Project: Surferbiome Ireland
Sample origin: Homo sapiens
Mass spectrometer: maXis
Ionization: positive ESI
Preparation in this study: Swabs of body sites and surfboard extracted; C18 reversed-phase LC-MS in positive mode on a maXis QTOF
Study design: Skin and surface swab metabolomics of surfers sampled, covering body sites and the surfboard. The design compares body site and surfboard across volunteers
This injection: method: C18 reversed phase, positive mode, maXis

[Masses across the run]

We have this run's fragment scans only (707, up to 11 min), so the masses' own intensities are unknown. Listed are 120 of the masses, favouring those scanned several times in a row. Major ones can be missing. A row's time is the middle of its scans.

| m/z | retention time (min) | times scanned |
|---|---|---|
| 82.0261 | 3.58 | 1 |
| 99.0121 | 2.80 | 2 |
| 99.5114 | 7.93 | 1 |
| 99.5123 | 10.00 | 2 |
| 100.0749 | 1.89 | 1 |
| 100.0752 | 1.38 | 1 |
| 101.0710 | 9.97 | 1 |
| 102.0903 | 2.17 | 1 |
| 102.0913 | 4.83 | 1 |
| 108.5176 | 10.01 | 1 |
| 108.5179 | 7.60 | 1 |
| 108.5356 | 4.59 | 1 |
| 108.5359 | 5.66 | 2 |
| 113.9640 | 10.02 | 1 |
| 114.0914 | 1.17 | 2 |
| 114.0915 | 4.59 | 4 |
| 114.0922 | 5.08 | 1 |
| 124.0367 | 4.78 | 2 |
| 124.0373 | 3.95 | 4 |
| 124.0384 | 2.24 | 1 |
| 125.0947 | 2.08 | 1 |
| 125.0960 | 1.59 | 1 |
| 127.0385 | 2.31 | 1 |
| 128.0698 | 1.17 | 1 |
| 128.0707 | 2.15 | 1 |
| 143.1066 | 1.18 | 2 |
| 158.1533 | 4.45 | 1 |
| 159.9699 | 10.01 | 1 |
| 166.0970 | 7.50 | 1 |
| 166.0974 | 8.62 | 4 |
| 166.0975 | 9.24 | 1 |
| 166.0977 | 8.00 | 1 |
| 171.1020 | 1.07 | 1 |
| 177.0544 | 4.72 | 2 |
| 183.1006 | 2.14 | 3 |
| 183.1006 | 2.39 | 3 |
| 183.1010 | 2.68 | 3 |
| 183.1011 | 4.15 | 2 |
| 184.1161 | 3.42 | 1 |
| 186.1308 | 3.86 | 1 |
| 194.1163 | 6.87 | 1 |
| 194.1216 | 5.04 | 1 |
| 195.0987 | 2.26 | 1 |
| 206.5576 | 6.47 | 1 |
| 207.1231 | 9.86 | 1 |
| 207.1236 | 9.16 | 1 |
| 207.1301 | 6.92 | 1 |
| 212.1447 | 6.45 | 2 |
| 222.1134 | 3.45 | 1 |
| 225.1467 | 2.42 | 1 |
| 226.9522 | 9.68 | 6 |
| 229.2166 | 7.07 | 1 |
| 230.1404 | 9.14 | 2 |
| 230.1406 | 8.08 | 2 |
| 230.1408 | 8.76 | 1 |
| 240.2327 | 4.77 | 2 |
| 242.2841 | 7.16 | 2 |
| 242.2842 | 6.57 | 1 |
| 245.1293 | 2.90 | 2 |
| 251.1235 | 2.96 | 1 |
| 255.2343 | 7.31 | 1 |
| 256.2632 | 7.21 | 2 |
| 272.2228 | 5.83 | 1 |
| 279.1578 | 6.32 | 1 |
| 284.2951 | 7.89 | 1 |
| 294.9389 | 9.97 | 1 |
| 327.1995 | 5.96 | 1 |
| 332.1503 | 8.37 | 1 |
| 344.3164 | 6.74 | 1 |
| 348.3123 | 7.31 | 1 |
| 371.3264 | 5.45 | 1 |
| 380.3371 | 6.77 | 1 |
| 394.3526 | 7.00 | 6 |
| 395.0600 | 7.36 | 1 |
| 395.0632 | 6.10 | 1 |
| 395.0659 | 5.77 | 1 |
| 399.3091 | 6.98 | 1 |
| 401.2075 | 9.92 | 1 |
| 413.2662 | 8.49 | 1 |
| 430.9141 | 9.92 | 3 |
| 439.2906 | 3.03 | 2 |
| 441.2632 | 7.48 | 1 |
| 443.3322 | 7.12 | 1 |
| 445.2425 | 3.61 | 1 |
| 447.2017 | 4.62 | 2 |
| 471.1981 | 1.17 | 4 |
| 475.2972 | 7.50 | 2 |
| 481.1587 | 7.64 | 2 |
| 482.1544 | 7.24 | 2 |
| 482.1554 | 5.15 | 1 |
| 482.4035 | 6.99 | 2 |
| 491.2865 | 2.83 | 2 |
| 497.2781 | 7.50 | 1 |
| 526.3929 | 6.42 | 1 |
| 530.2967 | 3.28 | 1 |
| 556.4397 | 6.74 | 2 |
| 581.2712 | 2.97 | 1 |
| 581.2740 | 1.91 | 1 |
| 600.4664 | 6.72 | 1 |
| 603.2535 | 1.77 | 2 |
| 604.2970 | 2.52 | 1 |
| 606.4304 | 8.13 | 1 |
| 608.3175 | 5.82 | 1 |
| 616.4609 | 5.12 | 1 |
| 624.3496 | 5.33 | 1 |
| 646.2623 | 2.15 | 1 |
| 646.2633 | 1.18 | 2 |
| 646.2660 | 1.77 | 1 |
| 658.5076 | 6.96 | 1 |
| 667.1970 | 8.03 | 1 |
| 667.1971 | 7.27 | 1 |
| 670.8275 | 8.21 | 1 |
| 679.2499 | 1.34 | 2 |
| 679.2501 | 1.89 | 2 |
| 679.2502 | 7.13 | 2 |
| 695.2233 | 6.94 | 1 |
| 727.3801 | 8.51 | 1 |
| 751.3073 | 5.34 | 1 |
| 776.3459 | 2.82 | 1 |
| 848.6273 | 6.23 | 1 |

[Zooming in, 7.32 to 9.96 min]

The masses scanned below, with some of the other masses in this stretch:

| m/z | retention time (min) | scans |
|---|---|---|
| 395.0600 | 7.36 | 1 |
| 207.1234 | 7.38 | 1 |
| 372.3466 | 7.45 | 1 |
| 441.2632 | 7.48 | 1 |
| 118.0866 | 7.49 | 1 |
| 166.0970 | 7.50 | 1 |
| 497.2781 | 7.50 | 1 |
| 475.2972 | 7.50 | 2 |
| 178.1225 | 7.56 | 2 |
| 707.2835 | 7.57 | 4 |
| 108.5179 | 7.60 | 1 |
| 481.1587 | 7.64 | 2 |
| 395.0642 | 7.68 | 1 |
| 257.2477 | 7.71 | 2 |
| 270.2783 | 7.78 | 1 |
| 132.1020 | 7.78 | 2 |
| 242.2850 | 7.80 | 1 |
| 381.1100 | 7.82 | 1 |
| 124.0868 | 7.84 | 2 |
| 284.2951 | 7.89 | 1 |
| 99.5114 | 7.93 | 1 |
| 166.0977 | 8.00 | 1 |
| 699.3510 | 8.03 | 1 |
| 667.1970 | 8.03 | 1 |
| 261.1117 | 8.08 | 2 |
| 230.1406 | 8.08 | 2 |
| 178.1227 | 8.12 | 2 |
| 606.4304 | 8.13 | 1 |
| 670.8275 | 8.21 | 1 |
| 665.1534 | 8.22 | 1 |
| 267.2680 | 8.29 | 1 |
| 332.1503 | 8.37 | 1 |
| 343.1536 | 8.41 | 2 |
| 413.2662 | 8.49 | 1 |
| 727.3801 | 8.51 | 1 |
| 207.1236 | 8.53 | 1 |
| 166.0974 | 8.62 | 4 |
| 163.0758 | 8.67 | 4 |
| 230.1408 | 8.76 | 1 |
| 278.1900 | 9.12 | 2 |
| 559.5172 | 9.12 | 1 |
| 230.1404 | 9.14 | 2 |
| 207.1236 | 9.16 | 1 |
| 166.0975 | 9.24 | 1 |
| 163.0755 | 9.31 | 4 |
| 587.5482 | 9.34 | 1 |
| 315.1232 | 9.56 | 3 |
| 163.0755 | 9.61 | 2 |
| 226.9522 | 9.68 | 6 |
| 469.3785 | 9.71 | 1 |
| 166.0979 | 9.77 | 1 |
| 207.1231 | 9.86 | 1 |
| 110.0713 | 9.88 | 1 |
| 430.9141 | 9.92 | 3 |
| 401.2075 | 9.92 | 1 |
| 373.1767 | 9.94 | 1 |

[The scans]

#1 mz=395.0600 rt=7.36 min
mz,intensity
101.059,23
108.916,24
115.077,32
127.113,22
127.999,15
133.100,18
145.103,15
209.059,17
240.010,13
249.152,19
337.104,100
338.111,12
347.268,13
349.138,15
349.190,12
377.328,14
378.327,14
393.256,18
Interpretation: Low-mass fragments fit 133.100 C10H13+, 127.113 C8H15O+.

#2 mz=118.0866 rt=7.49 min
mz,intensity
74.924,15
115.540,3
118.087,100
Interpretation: Tentative composition C5H12NO2+. This scan alone may not settle the call.

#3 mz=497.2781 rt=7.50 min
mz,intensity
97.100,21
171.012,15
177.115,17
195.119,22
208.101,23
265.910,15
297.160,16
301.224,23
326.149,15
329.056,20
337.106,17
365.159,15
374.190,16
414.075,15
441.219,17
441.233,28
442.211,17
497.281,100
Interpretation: Tentative composition C28H43NaO4P+. Another ion of the same compound would help confirm this.

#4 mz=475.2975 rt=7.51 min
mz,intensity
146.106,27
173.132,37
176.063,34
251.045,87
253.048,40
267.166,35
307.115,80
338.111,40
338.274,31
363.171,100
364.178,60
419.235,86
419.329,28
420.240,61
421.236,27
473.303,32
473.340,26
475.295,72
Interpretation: Tentative composition C28H44O4P+.

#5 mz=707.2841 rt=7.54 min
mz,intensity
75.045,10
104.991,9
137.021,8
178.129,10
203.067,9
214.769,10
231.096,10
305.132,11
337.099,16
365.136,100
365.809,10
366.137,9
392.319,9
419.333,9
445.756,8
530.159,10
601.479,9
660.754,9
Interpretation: [2M+Na]+ of C20H22O5; a weak lead is Di(propylene glycol) dibenzoate, CC(COCC(C)OC(=O)c1ccccc1)OC(=O)c1ccccc1 or something close to it. Another ion of the same compound would help confirm this.
Peak formulas, by exact mass: 75.045 C3H7O2+; 137.021 C5H6NaO3+; 203.067 C10H12NaO3+; 365.136 C20H22NaO5+; 530.159 C30H26O9+•

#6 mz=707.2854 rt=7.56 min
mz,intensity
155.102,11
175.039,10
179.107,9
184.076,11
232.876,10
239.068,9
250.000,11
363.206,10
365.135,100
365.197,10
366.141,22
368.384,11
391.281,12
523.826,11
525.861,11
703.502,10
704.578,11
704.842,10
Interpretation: Tentative composition C40H44NaO10+. Another ion of the same compound would help confirm this.

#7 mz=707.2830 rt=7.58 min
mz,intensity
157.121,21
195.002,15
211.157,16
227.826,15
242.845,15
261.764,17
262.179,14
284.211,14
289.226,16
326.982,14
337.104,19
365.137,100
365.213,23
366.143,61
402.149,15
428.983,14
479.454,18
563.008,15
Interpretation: Tentative composition C40H44NaO10+. Another ion of the same compound would help confirm this.

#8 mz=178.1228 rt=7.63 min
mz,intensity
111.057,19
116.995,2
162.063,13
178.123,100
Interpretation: Tentative composition C11H16NO+.

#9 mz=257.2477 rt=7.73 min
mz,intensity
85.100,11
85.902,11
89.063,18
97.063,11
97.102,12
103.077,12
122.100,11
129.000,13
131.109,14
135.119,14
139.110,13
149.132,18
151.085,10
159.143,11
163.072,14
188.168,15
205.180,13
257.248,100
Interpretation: Tentative composition C16H33O2+. Some main peaks are unassigned, so the spectrum may be mixed.

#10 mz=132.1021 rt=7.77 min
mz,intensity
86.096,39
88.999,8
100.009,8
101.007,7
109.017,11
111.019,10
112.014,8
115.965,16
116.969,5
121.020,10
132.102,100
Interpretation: The ion is C6H14NO2+. This scan alone may not settle the call.

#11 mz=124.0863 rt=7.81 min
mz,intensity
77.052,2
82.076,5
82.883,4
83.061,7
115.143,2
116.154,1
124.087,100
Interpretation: Tentative composition C6H10N3+. This scan alone may not settle the call.

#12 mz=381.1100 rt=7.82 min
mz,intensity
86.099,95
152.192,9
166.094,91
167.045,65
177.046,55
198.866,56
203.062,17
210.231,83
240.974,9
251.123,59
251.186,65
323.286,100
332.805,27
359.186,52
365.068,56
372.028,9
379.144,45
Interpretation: Tentative composition C20H22KO5+. Another ion of the same compound would help confirm this. Some main peaks are unassigned, so the spectrum may be mixed.

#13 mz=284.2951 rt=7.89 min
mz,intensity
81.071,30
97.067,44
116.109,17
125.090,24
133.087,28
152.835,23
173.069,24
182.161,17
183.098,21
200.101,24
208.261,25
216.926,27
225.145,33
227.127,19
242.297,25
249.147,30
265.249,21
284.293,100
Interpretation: Tentative composition C18H38NO+. Some main peaks are unassigned, so the spectrum may be mixed.

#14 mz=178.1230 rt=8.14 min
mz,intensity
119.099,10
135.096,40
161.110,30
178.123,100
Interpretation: Tentative composition C11H16NO+.

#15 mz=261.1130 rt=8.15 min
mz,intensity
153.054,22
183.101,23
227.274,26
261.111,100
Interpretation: Likely formula C15H16O4 ([M+H]+, ion C15H17O4+).

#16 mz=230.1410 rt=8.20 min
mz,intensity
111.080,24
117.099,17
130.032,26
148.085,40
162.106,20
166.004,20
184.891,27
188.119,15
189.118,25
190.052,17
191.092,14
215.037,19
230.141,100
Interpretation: Tentative composition C12H16N5+. The call may need more than this one scan.

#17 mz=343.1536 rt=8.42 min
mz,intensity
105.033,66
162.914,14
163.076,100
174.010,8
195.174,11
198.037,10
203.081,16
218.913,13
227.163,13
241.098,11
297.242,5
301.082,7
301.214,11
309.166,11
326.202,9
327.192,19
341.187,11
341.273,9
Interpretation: [M+H]+ of C20H22O5; probably Di(propylene glycol) dibenzoate, CC(COCC(C)OC(=O)c1ccccc1)OC(=O)c1ccccc1 or a near isomer.
Structure candidates for C20H22O5 [M+H]+, most likely first: Di(propylene glycol) dibenzoate, CC(COCC(C)OC(=O)c1ccccc1)OC(=O)c1ccccc1 0.43; 2-(2-benzoyloxypropoxy)propyl benzoate, CC(COC(=O)c1ccccc1)OCC(C)OC(=O)c1ccccc1 0.18; 3-(3-benzoyloxypropoxy)propyl benzoate, O=C(OCCCOCCCOC(=O)c1ccccc1)c1ccccc1 0.08; none of these 0.31
Peak formulas, by exact mass: 105.033 C7H5O+; 163.076 C10H11O2+

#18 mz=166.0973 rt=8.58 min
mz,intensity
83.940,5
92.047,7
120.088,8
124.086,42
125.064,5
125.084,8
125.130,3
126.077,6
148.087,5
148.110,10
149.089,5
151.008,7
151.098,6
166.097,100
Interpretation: The ion is C8H12N3O+. This scan alone may not settle the call.

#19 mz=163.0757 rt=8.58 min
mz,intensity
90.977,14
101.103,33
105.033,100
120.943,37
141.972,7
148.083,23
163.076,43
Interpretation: Likely formula C10H10O2 ([M+H]+, ion C10H11O2+).

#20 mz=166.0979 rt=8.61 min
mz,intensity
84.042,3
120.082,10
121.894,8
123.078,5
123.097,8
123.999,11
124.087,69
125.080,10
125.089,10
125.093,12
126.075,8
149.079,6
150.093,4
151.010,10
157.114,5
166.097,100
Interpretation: The ion is C8H12N3O+. This scan alone may not settle the call.

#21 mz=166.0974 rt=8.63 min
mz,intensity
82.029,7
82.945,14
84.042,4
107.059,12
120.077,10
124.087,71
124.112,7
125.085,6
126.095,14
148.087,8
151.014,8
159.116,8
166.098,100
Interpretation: Likely formula C8H11N3O ([M+H]+, ion C8H12N3O+). This scan alone may not settle the call.
Structure candidates for C8H11N3O [M+H]+, most likely first: N-(2,5-dimethylpyrimidin-4-yl)acetamide, CC(=O)Nc1nc(C)ncc1C (in silico) 0.07; CC(=O)Nc1cnc(C)nc1C (in silico) 0.03; CC(=O)Nc1nc(C)cnc1C (in silico) 0.03; none of these 0.87
Peak formulas, by exact mass: 82.029 C4H4NO+ (C4H8N2 lost); 124.087 C6H10N3+ (C2H2O lost); 148.087 C8H10N3+ (H2O lost); 166.098 C8H12N3O+ (precursor)

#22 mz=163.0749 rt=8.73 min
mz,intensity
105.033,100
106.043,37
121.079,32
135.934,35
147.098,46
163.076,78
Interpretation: The ion is C10H11O2+. This scan alone may not settle the call.

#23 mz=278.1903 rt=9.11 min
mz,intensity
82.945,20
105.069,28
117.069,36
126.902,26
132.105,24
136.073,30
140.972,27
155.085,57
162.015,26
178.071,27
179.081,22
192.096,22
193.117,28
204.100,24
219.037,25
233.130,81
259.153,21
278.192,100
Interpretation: The ion is C20H24N+. Some main peaks are unassigned, so the spectrum may be mixed.

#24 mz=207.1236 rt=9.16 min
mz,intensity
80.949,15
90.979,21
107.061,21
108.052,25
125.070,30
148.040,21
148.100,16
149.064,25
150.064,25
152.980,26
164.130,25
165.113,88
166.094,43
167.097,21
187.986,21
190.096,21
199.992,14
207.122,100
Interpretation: Neutral losses: NH3 to 190.096, C2H2O to 165.113.

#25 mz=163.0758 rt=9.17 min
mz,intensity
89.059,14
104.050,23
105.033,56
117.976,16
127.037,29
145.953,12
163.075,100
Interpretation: Likely formula C10H10O2 ([M+H]+, ion C10H11O2+).

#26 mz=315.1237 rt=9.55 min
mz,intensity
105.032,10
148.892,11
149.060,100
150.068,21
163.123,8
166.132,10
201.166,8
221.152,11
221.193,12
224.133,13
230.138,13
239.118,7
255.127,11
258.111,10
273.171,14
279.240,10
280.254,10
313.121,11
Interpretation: Likely formula C18H18O5 ([M+H]+, ion C18H19O5+).

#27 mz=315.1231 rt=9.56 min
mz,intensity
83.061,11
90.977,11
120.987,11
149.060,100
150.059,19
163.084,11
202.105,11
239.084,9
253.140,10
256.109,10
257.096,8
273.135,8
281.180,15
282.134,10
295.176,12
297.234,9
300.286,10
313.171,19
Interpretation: Tentative composition C18H19O5+. Some main peaks are unassigned, so the spectrum may be mixed.

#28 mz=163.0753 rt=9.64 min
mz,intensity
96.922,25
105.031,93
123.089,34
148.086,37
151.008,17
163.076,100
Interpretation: Tentative composition C10H11O2+. This scan alone may not settle the call.

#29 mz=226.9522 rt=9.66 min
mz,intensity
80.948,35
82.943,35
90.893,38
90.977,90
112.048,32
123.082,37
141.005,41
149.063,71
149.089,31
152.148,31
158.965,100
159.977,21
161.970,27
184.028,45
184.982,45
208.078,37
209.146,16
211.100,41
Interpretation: Reads as salt cluster ion. This scan alone may not settle the call.

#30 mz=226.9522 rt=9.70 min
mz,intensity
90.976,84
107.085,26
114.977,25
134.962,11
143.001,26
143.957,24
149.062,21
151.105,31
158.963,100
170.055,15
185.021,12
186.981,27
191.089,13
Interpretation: Reads as salt cluster ion. This scan alone may not settle the call.

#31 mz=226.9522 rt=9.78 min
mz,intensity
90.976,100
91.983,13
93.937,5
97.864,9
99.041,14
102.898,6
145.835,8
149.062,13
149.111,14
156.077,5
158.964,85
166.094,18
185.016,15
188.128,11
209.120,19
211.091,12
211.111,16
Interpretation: Reads as salt cluster ion. This scan alone may not settle the call.

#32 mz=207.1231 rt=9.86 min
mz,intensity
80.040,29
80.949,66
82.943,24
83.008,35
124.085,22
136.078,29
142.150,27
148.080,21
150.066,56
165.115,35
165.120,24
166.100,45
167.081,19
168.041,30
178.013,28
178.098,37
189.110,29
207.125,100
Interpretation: Tentative composition C10H15N4O+. The call may need more than this one scan. Some main peaks are unassigned, so the spectrum may be mixed.

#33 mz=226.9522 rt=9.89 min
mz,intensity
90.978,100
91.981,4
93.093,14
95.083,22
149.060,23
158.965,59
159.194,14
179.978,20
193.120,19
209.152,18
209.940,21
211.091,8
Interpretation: Reads as salt cluster ion. This scan alone may not settle the call.

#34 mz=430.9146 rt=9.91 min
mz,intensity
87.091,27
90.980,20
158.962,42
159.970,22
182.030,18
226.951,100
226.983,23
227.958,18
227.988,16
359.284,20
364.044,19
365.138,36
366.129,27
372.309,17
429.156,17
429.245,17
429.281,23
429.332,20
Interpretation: Reads as salt cluster ion. This scan alone may not settle the call.

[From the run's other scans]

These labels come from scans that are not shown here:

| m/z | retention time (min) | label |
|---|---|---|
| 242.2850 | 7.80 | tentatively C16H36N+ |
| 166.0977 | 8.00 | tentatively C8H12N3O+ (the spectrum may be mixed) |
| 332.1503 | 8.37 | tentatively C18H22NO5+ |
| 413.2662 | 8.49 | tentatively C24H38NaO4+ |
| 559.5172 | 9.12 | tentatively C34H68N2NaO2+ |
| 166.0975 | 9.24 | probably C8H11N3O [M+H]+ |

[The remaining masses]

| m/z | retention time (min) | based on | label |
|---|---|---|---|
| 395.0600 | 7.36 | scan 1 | unlabelled |
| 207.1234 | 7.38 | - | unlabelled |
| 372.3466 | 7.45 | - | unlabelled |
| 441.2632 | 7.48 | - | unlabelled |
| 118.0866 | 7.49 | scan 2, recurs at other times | tentatively C5H12NO2+ (perhaps background, or a peak's tail) |
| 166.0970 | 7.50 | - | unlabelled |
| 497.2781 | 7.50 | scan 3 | tentatively C28H43NaO4P+ |
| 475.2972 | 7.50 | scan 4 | tentatively C28H44O4P+ |
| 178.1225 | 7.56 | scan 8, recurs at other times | tentatively C11H16NO+ (perhaps background, or a peak's tail) |
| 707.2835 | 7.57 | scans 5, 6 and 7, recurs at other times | tentatively Di(propylene glycol) dibenzoate or an isomer, C20H22O5 [2M+Na]+, usually a lab contaminant (perhaps background, or a peak's tail) |
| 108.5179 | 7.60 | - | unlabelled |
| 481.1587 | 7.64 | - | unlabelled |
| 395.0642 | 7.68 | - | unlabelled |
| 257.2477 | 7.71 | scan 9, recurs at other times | tentatively C16H33O2+ (the spectrum may be mixed) (perhaps background, or a peak's tail) |
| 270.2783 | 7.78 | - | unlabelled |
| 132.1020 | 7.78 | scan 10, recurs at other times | probably C6H14NO2+ (perhaps background, or a peak's tail) |
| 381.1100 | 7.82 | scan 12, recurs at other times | tentatively C20H22KO5+ (the spectrum may be mixed) (perhaps background, or a peak's tail) |
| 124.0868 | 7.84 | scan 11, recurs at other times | tentatively C6H10N3+ (perhaps background, or a peak's tail) |
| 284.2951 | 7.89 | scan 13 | tentatively C18H38NO+ (the spectrum may be mixed) |
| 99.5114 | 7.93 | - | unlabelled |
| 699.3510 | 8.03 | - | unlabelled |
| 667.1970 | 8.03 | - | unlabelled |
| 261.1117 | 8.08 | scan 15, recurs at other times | probably C15H16O4 [M+H]+ (perhaps background, or a peak's tail) |
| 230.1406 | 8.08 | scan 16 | tentatively C12H16N5+ |
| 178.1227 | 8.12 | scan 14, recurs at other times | tentatively C11H16NO+ (perhaps background, or a peak's tail) |
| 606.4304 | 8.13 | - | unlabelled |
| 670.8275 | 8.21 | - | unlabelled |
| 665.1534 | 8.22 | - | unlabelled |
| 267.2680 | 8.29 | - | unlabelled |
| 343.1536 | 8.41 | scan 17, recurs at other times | likely Di(propylene glycol) dibenzoate or an isomer, C20H22O5 [M+H]+, usually a lab contaminant (perhaps background, or a peak's tail) |
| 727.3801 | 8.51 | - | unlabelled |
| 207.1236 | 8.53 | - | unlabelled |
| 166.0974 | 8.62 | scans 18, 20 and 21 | probably C8H11N3O [M+H]+ |
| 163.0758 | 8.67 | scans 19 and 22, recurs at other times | probably C10H10O2 [M+H]+ (perhaps background, or a peak's tail) |
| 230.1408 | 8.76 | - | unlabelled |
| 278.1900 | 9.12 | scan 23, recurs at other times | probably C20H24N+ (the spectrum may be mixed) (perhaps background, or a peak's tail) |
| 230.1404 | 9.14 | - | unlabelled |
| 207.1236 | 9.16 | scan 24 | unlabelled |
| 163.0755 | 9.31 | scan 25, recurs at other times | probably C10H10O2 [M+H]+ (perhaps background, or a peak's tail) |
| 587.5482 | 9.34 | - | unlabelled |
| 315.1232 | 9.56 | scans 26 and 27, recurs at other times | probably C18H18O5 [M+H]+ (perhaps background, or a peak's tail) |
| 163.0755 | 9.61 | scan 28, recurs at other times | tentatively C10H11O2+ (perhaps background, or a peak's tail) |
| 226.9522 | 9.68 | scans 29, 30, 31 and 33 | probably a salt cluster ion |
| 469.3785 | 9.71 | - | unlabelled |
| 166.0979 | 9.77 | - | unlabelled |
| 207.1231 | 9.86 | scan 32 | tentatively C10H15N4O+ (the spectrum may be mixed) |
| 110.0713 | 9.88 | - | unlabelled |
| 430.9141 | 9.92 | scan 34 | probably a salt cluster ion |
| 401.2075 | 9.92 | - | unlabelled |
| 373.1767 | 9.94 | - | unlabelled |